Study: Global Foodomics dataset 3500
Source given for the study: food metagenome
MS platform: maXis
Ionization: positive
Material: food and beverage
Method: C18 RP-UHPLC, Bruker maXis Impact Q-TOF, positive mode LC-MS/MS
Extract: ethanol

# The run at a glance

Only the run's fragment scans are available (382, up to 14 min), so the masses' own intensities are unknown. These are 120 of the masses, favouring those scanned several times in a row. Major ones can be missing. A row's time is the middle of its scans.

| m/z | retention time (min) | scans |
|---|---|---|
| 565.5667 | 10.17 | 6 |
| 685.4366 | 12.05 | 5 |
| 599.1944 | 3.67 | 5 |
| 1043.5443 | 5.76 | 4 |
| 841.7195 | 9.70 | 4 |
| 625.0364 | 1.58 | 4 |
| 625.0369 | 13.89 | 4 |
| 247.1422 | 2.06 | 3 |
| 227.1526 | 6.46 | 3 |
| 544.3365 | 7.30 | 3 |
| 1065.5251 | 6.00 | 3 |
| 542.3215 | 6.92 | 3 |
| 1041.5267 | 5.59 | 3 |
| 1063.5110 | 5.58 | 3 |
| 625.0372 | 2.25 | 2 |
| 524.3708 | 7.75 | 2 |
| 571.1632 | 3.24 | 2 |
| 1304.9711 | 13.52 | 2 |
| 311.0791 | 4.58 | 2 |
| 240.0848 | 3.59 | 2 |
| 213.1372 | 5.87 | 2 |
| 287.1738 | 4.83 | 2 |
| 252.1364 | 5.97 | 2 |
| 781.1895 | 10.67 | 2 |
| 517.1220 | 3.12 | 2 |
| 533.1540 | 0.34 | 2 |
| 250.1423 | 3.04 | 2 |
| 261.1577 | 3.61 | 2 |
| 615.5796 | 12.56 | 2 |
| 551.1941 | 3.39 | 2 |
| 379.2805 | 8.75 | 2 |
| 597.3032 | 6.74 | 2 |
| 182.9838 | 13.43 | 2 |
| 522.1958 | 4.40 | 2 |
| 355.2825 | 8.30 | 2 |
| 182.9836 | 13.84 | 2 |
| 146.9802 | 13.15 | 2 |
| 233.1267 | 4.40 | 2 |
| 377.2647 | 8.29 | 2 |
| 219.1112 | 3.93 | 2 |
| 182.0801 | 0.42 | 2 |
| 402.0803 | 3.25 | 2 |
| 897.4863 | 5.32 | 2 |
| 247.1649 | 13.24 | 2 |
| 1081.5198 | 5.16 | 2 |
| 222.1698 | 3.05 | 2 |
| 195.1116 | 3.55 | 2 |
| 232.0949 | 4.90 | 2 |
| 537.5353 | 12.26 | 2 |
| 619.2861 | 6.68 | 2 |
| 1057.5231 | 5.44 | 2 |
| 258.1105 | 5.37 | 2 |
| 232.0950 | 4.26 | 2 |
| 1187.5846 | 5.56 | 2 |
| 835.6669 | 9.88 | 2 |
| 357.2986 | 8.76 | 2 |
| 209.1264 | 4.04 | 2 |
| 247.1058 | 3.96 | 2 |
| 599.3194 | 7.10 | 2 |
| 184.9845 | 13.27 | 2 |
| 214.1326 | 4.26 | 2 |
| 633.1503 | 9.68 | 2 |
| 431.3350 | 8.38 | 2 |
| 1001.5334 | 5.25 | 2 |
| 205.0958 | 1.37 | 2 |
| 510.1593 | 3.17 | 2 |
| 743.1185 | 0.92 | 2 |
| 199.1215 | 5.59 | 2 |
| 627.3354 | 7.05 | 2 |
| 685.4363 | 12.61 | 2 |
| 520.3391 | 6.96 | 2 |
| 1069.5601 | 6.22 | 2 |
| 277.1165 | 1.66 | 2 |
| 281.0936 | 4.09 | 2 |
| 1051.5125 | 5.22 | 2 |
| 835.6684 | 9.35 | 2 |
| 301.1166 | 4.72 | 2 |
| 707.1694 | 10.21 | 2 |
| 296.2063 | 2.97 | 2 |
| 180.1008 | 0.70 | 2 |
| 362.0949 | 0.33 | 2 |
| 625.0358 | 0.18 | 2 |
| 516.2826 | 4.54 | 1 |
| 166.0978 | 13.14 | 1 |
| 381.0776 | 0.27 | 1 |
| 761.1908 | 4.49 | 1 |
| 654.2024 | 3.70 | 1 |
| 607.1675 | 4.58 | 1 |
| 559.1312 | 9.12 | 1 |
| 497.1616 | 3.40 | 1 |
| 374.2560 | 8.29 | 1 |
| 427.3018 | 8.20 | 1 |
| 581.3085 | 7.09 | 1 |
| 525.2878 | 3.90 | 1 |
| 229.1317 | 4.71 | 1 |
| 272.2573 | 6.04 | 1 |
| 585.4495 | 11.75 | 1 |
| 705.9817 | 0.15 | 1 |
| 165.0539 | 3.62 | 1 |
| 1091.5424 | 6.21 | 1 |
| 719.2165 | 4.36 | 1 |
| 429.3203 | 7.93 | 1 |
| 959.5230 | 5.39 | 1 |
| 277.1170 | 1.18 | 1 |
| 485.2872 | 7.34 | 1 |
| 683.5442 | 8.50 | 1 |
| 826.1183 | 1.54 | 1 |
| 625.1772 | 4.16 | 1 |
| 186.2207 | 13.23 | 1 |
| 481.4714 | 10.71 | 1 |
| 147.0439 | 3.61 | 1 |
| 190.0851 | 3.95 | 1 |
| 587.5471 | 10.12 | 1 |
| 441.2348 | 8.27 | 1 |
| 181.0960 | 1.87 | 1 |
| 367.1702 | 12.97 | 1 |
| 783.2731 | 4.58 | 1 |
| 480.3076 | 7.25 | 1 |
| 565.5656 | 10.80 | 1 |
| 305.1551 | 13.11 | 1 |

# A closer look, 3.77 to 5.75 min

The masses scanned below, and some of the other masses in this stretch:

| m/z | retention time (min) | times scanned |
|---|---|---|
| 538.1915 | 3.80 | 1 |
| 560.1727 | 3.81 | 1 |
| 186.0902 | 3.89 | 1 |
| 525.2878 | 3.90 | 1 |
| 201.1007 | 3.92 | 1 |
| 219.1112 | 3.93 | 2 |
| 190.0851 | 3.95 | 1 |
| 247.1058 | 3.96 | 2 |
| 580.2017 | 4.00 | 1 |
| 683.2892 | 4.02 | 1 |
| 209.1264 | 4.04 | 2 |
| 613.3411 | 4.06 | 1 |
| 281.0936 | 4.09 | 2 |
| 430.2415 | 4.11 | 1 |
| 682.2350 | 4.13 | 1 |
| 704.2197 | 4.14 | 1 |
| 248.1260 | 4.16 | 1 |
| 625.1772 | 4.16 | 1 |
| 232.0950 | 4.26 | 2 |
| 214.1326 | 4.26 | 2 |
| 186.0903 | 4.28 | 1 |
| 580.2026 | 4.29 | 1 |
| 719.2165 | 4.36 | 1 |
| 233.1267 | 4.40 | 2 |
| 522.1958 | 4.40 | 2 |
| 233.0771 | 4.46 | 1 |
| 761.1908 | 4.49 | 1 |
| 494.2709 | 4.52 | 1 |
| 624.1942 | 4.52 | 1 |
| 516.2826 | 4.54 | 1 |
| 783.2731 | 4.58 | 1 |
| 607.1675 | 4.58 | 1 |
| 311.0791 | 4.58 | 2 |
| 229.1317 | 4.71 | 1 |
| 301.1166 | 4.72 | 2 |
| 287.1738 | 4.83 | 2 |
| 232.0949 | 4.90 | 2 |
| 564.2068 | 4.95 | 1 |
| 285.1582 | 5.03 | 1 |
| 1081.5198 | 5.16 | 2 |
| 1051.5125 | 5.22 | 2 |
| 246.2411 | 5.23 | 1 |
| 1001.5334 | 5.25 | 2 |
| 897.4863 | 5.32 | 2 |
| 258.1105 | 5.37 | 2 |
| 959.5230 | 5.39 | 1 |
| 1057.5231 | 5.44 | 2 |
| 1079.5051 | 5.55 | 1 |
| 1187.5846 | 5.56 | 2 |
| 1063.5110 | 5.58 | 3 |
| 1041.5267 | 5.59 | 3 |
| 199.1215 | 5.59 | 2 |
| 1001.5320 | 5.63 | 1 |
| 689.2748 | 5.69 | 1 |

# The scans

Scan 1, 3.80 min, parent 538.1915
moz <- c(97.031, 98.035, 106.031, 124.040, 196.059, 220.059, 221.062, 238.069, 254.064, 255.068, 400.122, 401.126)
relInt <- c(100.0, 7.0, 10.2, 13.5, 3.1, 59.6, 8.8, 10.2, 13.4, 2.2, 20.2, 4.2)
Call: Ion formula C25H32NO12+; adduct and structure open. Likely class: Organooxygen compounds.
Assigned peaks:
m/z 124.040 C6H6NO2+
m/z 220.059 C11H10NO4+
m/z 254.064 C11H12NO6+
m/z 400.122 C17H22NO10+

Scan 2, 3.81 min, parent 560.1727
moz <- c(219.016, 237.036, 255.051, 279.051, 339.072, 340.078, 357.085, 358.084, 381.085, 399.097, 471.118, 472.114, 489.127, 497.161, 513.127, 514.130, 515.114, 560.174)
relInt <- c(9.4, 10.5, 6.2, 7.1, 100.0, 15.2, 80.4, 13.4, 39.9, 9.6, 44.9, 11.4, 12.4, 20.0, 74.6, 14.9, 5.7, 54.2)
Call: [M+Na]+ of C25H31NO12; a weak lead is O=C(OCC1(O)COC(OC2C(Oc3ccc(CCO)cc3)OC(CO)C(O)C2O)C1O)c1cccnc1 or something close to it. Another ion of the same compound would help confirm this.
Assigned peaks:
m/z 255.051 C11H11O7+
m/z 381.085 C17H17O10+
m/z 399.097 C17H19O11+
m/z 515.114 C23H24NaO12+ (loss of C2H7N)
m/z 560.174 precursor

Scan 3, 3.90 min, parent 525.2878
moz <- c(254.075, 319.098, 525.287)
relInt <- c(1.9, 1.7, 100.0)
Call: Best ion formula, uncertain: C25H41N4O8+. Another ion of the same compound would help confirm this.

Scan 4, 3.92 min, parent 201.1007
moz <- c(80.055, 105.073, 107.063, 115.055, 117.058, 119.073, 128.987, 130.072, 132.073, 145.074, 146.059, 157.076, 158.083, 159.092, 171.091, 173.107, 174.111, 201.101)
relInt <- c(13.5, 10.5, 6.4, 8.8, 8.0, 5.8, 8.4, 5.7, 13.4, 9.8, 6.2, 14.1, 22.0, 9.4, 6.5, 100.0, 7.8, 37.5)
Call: Ion C12H13N2O+, likely [M+H]+ of C12H12N2O; structure open.
Assigned peaks:
m/z 115.055 C9H7+ (loss of C3H6N2O)
m/z 146.059 C9H8NO+ (loss of C3H5N)
m/z 157.076 C10H9N2+ (loss of C2H4O)
m/z 159.092 C10H11N2+ (loss of C2H2O)
m/z 171.091 C11H11N2+ (loss of CH2O)
m/z 173.107 C11H13N2+ (loss of CO)
m/z 201.101 precursor

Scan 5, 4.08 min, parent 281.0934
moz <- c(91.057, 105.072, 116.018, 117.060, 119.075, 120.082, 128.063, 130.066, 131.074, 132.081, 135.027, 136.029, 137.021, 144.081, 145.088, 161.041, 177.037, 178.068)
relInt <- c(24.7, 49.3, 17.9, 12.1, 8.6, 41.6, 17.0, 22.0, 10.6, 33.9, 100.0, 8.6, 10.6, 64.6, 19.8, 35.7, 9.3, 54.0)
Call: Ion C13H17N2O3S+, likely [M+H]+ of C13H16N2O3S; structure open. Likely class: Carboxylic acids and derivatives.
Chance of each structure for C13H16N2O3S [M+H]+:
O=C(O)CNC(=O)C1CSC(Cc2ccccc2)N1 (in silico): 0.20
other: 0.80
Assigned peaks:
m/z 91.057 C4H11S+
m/z 105.072 C5H13S+
m/z 116.018 C4H6NOS+
m/z 120.082 C8H10N+
m/z 130.066 C9H8N+
m/z 132.081 C9H10N+
m/z 135.027 C8H7S+
m/z 144.081 C10H10N+
m/z 161.041 C10H9S+
m/z 177.037 C10H9OS+
m/z 178.068 C10H12NS+

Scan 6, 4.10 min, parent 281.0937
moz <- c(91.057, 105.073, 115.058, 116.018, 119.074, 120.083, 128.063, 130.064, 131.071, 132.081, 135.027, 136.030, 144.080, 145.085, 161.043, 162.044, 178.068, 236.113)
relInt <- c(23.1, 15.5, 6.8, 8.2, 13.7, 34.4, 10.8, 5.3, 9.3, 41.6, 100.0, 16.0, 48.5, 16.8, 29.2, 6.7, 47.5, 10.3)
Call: Ion C13H17N2O3S+, likely [M+H]+ of C13H16N2O3S; structure open. Likely class: Carboxylic acids and derivatives.
Chance of each structure for C13H16N2O3S [M+H]+:
O=C(O)CNC(=O)C1CSC(Cc2ccccc2)N1 (in silico): 0.20
other: 0.80
Assigned peaks:
m/z 91.057 C4H11S+
m/z 105.073 C5H13S+
m/z 115.058 C6H11S+
m/z 116.018 C4H6NOS+
m/z 130.064 C9H8N+
m/z 131.071 C6H11O3+
m/z 132.081 C9H10N+
m/z 135.027 C8H7S+
m/z 144.080 C10H10N+
m/z 161.043 C10H9S+
m/z 178.068 C10H12NS+

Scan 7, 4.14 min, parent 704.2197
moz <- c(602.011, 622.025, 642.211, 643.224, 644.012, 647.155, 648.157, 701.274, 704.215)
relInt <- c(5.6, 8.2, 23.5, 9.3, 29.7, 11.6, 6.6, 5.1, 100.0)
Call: Ion C31H39NNaO16+, likely [M+Na]+ of C31H39NO16; structure open. Another ion of the same compound would help confirm this.
Assigned peaks:
m/z 647.155 C28H32NaO16+ (loss of C3H7N)
m/z 648.157 C27H31NNaO16+ (loss of C4H8)
m/z 704.215 precursor

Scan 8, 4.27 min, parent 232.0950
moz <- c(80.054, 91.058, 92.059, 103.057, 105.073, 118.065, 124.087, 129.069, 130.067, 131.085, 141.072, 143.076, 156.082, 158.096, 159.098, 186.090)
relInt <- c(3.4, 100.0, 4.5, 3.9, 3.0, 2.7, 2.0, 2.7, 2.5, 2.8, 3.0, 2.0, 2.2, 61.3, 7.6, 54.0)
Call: Ion C13H14NO3+, likely [M+H]+ of C13H13NO3; structure open.
Chance of each structure for C13H13NO3 [M+H]+:
O=C(O)C(Cc1ccccc1)N1CC=CC1=O (in silico): 0.09
O=C(O)C1CCC(=O)N1C=Cc1ccccc1 (in silico): 0.04
1-benzyl-3-oxa-8-azabicyclo[3.2.1]octane-2,4-dione, O=C1OC(=O)C2(Cc3ccccc3)CCC1N2: 0.04
other: 0.83
Assigned peaks:
m/z 158.096 C11H12N+ (loss of C2H2O3)
m/z 186.090 C12H12NO+ (loss of CH2O2)

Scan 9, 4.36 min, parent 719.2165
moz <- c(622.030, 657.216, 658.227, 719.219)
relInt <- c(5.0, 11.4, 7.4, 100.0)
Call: Best ion formula, uncertain: C32H40NaO17+. Another ion of the same compound would help confirm this.
Assigned peaks:
m/z 657.216 C31H38NaO14+ (loss of CH2O3)
m/z 719.219 precursor

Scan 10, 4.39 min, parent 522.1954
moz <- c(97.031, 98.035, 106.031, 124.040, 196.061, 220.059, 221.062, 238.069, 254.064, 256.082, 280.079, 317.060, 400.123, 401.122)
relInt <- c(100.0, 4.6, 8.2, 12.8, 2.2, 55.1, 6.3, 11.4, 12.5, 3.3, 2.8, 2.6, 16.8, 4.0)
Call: Ion C25H32NO11+, likely [M+H]+ of C25H31NO11; structure open. Likely class: Organooxygen compounds.
Chance of each structure for C25H31NO11 [M+H]+:
O=C(OCC1(O)COC(OC2C(OCCc3ccccc3)OC(CO)C(O)C2O)C1O)c1cccnc1 (in silico): 0.17
other: 0.83
Assigned peaks:
m/z 124.040 C6H6NO2+
m/z 238.069 C11H12NO5+
m/z 400.123 C17H22NO10+

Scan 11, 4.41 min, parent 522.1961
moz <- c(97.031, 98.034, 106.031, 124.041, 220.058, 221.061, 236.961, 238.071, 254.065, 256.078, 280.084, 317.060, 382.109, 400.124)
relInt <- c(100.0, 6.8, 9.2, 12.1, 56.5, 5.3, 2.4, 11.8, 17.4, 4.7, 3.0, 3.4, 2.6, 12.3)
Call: Ion C25H32NO11+, likely [M+H]+ of C25H31NO11; structure open. Likely class: Organooxygen compounds.
Chance of each structure for C25H31NO11 [M+H]+:
O=C(OCC1(O)COC(OC2C(OCCc3ccccc3)OC(CO)C(O)C2O)C1O)c1cccnc1 (in silico): 0.17
other: 0.83
Assigned peaks:
m/z 124.041 C6H6NO2+
m/z 238.071 C11H12NO5+
m/z 254.065 C11H12NO6+
m/z 256.078 C18H10NO+
m/z 400.124 C17H22NO10+

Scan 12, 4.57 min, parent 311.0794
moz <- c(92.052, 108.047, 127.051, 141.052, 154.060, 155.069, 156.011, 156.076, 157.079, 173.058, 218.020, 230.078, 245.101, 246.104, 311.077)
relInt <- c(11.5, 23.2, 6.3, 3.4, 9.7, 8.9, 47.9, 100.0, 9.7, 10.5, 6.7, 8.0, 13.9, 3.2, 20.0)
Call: Likely Sulfadimethoxine, COc1cc(NS(=O)(=O)c2ccc(N)cc2)nc(OC)n1 (C12H14N4O4S, [M+H]+). Likely class: Benzene and substituted derivatives.
Chance of each structure for C12H14N4O4S [M+H]+:
Sulfadimethoxine, COc1cc(NS(=O)(=O)c2ccc(N)cc2)nc(OC)n1: 0.79
sulphamoprine, COc1cc(OC)nc(NS(=O)(=O)c2ccc(N)cc2)n1: 0.09
Sulfadoxine, COc1ncnc(NS(=O)(=O)c2ccc(N)cc2)c1OC: 0.05
other: 0.07
Assigned peaks:
m/z 92.052 C3H10NS+
m/z 127.051 C5H7N2O2+
m/z 154.060 C6H8N3O2+ from *Nc1cc(OC)nc(OC)n1
m/z 156.011 C6H6NO2S+ from *S(=O)(=O)c1ccc(N)cc1
m/z 156.076 C6H10N3O2+ from *Nc1cc(OC)nc(OC)n1
m/z 173.058 C6H9N2O4+
m/z 245.101 C12H13N4O2+ (loss of H2O2S)

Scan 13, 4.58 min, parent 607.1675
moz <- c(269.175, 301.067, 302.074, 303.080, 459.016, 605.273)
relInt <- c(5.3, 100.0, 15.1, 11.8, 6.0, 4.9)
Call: Ion C28H31O15+, likely [M+H]+ of C28H30O15; structure open. Likely class: Flavonoids.

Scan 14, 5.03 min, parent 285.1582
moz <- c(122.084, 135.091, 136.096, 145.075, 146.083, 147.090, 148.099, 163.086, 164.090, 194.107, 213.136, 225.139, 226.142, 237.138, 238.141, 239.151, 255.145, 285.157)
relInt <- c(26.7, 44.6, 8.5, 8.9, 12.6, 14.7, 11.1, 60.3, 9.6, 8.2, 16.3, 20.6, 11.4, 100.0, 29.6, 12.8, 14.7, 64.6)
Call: Ion C17H21N2O2+, likely [M+H]+ of C17H20N2O2; structure open.
Assigned peaks:
m/z 135.091 C8H11N2+
m/z 145.075 C9H9N2+
m/z 147.090 C9H11N2+
m/z 163.086 C9H11N2O+
m/z 225.139 C15H17N2+ (loss of C2H4O2)
m/z 237.138 C16H17N2+ (loss of CH4O2)
m/z 285.157 precursor

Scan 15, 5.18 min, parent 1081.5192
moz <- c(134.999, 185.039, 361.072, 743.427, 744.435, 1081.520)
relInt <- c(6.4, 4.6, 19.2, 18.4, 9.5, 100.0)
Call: Best ion formula, uncertain: C52H82NaO22+.

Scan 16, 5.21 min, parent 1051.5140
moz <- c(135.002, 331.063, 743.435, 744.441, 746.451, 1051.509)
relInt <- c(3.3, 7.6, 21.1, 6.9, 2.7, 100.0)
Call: Ion C51H80NaO21+, likely [M+Na]+ of C51H80O21; structure open. Likely class: Prenol lipids. This scan alone may not settle the call.

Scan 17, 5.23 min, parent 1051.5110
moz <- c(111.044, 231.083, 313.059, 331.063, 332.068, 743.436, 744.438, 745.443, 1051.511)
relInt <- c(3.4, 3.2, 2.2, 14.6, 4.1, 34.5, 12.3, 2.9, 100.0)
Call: Ion C51H80NaO21+, likely [M+Na]+ of C51H80O21; structure open. Likely class: Prenol lipids.
Assigned peaks:
m/z 111.044 C6H7O2+
m/z 313.059 C13H13O9+
m/z 1051.511 precursor

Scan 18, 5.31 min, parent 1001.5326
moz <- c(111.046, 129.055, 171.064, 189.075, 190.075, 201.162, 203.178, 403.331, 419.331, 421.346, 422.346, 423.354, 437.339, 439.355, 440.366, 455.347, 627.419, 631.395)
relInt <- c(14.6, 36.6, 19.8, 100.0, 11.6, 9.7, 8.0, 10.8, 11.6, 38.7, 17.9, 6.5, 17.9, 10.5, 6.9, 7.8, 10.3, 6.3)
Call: Ion C50H81O20+, likely [M+H]+ of C50H80O20; structure open.
Assigned peaks:
m/z 111.046 C6H7O2+
m/z 129.055 C6H9O3+
m/z 171.064 C8H11O4+
m/z 189.075 C8H13O5+
m/z 201.162 C15H21+
m/z 203.178 C15H23+
m/z 419.331 C30H43O+
m/z 421.346 C30H45O+
m/z 437.339 C30H45O2+
m/z 439.355 C30H47O2+
m/z 455.347 C30H47O3+
m/z 627.419 C38H59O7+
m/z 631.395 C29H59O14+

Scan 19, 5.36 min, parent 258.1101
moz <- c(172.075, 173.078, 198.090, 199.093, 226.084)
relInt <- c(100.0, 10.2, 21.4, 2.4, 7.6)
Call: Best ion formula, uncertain: C15H16NO3+.
Assigned peaks:
m/z 172.075 C11H10NO+ (loss of C4H6O2)
m/z 198.090 C13H12NO+ (loss of C2H4O2)
m/z 226.084 C14H12NO2+ (loss of CH4O)

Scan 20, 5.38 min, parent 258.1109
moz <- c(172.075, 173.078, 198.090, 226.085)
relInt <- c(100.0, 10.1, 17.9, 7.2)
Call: Best ion formula, uncertain: C15H16NO3+.
Assigned peaks:
m/z 172.075 C11H10NO+ (loss of C4H6O2)
m/z 198.090 C13H12NO+ (loss of C2H4O2)
m/z 226.085 C14H12NO2+ (loss of CH4O)

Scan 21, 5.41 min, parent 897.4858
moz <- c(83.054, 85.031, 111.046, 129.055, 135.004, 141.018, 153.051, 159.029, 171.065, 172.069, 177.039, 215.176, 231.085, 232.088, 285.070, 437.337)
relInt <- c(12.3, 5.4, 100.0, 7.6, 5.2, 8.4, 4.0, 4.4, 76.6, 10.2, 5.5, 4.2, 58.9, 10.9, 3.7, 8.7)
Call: Ion formula C46H73O17+; adduct and structure open.
Assigned peaks:
m/z 129.055 C6H9O3+
m/z 141.018 C6H5O4+
m/z 159.029 C6H7O5+
m/z 171.065 C8H11O4+
m/z 177.039 C6H9O6+
m/z 231.085 C10H15O6+
m/z 437.337 C30H45O2+

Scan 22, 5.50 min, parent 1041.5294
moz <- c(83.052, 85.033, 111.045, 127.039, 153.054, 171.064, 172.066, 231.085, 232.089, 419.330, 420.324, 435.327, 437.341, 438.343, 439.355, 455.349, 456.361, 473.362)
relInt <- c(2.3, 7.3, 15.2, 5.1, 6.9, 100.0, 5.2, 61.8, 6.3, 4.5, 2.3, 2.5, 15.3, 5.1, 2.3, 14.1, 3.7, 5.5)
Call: Best ion formula, uncertain: C52H81O21+.
Assigned peaks:
m/z 111.045 C6H7O2+
m/z 127.039 C6H7O3+
m/z 153.054 C8H9O3+
m/z 171.064 C8H11O4+
m/z 231.085 C10H15O6+
m/z 419.330 C30H43O+
m/z 437.341 C30H45O2+
m/z 455.349 C30H47O3+
m/z 473.362 C30H49O4+

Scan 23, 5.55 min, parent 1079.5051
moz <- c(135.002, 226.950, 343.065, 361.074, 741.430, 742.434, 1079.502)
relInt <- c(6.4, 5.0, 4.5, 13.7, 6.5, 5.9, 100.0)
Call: Ion C52H80NaO22+, likely [M+Na]+ of C52H80O22; structure open. Another ion of the same compound would help confirm this.

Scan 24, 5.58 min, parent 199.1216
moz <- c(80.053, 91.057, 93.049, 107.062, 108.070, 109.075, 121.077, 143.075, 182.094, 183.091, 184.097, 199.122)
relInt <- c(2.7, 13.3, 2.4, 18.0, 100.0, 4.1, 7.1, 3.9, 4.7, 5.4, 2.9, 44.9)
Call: Ion C13H15N2+, likely [M+H]+ of C13H14N2; structure open. This scan alone may not settle the call.
Assigned peaks:
m/z 107.062 C6H7N2+ (loss of C7H8)
m/z 121.077 C7H9N2+ (loss of C6H6)
m/z 183.091 C12H11N2+ (loss of CH4)
m/z 199.122 precursor

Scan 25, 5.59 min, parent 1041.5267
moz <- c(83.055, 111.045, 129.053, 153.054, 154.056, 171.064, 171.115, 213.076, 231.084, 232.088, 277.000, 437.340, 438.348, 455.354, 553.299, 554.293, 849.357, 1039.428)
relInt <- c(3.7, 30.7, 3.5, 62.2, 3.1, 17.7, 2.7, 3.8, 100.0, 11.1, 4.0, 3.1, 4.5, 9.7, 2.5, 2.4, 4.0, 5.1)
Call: Ion C52H81O21+, likely [M+H]+ of C52H80O21; structure open. This scan alone may not settle the call.
Assigned peaks:
m/z 111.045 C6H7O2+
m/z 153.054 C8H9O3+
m/z 171.064 C8H11O4+
m/z 231.084 C10H15O6+
m/z 455.354 C30H47O3+

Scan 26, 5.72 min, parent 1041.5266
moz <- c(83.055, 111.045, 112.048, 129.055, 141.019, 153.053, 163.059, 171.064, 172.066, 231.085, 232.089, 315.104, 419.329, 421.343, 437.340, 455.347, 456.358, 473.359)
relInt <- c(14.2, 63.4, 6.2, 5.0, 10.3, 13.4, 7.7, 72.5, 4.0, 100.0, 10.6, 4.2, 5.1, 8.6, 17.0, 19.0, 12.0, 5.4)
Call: Ion C52H81O21+, likely [M+H]+ of C52H80O21; structure open.
Assigned peaks:
m/z 111.045 C6H7O2+
m/z 129.055 C6H9O3+
m/z 141.019 C6H5O4+
m/z 153.053 C8H9O3+
m/z 163.059 C6H11O5+
m/z 171.064 C8H11O4+
m/z 231.085 C10H15O6+
m/z 315.104 C21H15O3+
m/z 419.329 C30H43O+
m/z 421.343 C30H45O+
m/z 437.340 C30H45O2+
m/z 473.359 C30H49O4+

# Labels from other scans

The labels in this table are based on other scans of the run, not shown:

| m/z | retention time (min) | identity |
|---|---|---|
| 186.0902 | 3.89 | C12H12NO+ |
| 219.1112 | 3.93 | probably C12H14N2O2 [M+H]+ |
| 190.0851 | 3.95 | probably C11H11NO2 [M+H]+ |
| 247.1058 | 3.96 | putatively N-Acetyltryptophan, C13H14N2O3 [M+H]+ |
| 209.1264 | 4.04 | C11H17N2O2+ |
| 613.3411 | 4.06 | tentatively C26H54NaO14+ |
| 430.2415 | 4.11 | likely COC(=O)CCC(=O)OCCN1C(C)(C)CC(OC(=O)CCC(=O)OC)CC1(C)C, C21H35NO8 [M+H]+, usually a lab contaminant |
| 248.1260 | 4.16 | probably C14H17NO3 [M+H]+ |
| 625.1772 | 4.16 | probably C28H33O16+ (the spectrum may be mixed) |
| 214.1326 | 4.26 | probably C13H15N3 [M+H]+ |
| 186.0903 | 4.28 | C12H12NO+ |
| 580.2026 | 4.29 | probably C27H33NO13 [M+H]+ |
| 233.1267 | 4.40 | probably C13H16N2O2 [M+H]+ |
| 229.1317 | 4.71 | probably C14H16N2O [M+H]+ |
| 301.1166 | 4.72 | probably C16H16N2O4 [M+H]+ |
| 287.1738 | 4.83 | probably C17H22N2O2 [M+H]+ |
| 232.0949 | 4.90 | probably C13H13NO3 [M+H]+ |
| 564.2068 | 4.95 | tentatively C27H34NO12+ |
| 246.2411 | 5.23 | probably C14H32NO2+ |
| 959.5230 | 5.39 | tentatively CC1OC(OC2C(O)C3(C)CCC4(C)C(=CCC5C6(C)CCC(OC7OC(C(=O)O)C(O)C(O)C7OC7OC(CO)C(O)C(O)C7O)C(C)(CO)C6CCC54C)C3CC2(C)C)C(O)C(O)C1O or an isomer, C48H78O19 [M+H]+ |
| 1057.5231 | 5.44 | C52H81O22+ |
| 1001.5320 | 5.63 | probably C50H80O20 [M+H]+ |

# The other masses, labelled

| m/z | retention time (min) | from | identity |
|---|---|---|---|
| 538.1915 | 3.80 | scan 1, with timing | probably [M+H]+ of the molecule that gives 560.1727 (C25H31NO12) |
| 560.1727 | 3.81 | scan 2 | tentatively O=C(OCC1(O)COC(OC2C(Oc3ccc(CCO)cc3)OC(CO)C(O)C2O)C1O)c1cccnc1 or an isomer, C25H31NO12 [M+Na]+ |
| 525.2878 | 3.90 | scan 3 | tentatively C25H41N4O8+ |
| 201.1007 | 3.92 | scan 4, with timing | probably [M+H-H2O]+ of the molecule that gives 219.1112 (C12H14N2O2) |
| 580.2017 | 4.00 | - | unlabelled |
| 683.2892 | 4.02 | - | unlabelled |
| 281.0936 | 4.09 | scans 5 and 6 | probably C13H16N2O3S [M+H]+ |
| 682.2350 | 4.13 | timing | probably [M+H]+ of the molecule that gives 704.2197 (C31H39NO16) |
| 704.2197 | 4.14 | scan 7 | probably C31H39NO16 [M+Na]+ |
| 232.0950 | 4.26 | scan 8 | probably C13H13NO3 [M+H]+ |
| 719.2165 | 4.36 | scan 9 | tentatively C32H40NaO17+ |
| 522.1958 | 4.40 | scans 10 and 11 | probably C25H31NO11 [M+H]+ |
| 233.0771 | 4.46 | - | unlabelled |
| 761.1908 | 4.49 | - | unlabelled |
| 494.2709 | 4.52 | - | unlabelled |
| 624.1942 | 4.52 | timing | probably [M+NH4]+ of the molecule that gives 607.1675 (C28H30O15) |
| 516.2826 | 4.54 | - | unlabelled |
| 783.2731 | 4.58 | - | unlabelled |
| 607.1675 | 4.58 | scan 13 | probably C28H30O15 [M+H]+ |
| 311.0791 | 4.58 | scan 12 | likely Sulfadimethoxine, C12H14N4O4S [M+H]+, often an added standard |
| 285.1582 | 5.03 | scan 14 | probably C17H20N2O2 [M+H]+ |
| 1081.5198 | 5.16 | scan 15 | tentatively C52H82NaO22+ |
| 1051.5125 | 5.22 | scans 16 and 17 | probably C51H80O21 [M+Na]+ |
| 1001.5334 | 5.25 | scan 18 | probably C50H80O20 [M+H]+ |
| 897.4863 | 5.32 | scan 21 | C46H73O17+ |
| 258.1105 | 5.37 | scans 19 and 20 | tentatively C15H16NO3+ |
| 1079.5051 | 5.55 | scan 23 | probably C52H80O22 [M+Na]+ |
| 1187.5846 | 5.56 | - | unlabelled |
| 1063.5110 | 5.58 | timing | probably [M+Na]+ of the molecule that gives 1041.5267 (C52H80O21) |
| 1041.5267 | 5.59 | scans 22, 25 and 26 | probably C52H80O21 [M+H]+ |
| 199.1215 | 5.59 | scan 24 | probably C13H14N2 [M+H]+ |
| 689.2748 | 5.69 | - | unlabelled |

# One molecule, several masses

- At 3.81 min, 2 masses probably come from one molecule, tentatively O=C(OCC1(O)COC(OC2C(Oc3ccc(CCO)cc3)OC(CO)C(O)C2O)C1O)c1cccnc1 or an isomer (C25H31NO12): 560.1727 [M+Na]+ and 538.1915 [M+H]+.
- At 3.93 min, 2 masses probably come from one molecule, C12H14N2O2: 219.1112 [M+H]+ and 201.1007 [M+H-H2O]+.
- At 4.14 min, 2 masses probably come from one molecule, C31H39NO16: 704.2197 [M+Na]+ and 682.2350 [M+H]+.
- At 4.58 min, 2 masses probably come from one molecule, C28H30O15: 607.1675 [M+H]+ and 624.1942 [M+NH4]+.
- At 5.59 min, 2 masses probably come from one molecule, C52H80O21: 1041.5267 [M+H]+ and 1063.5110 [M+Na]+.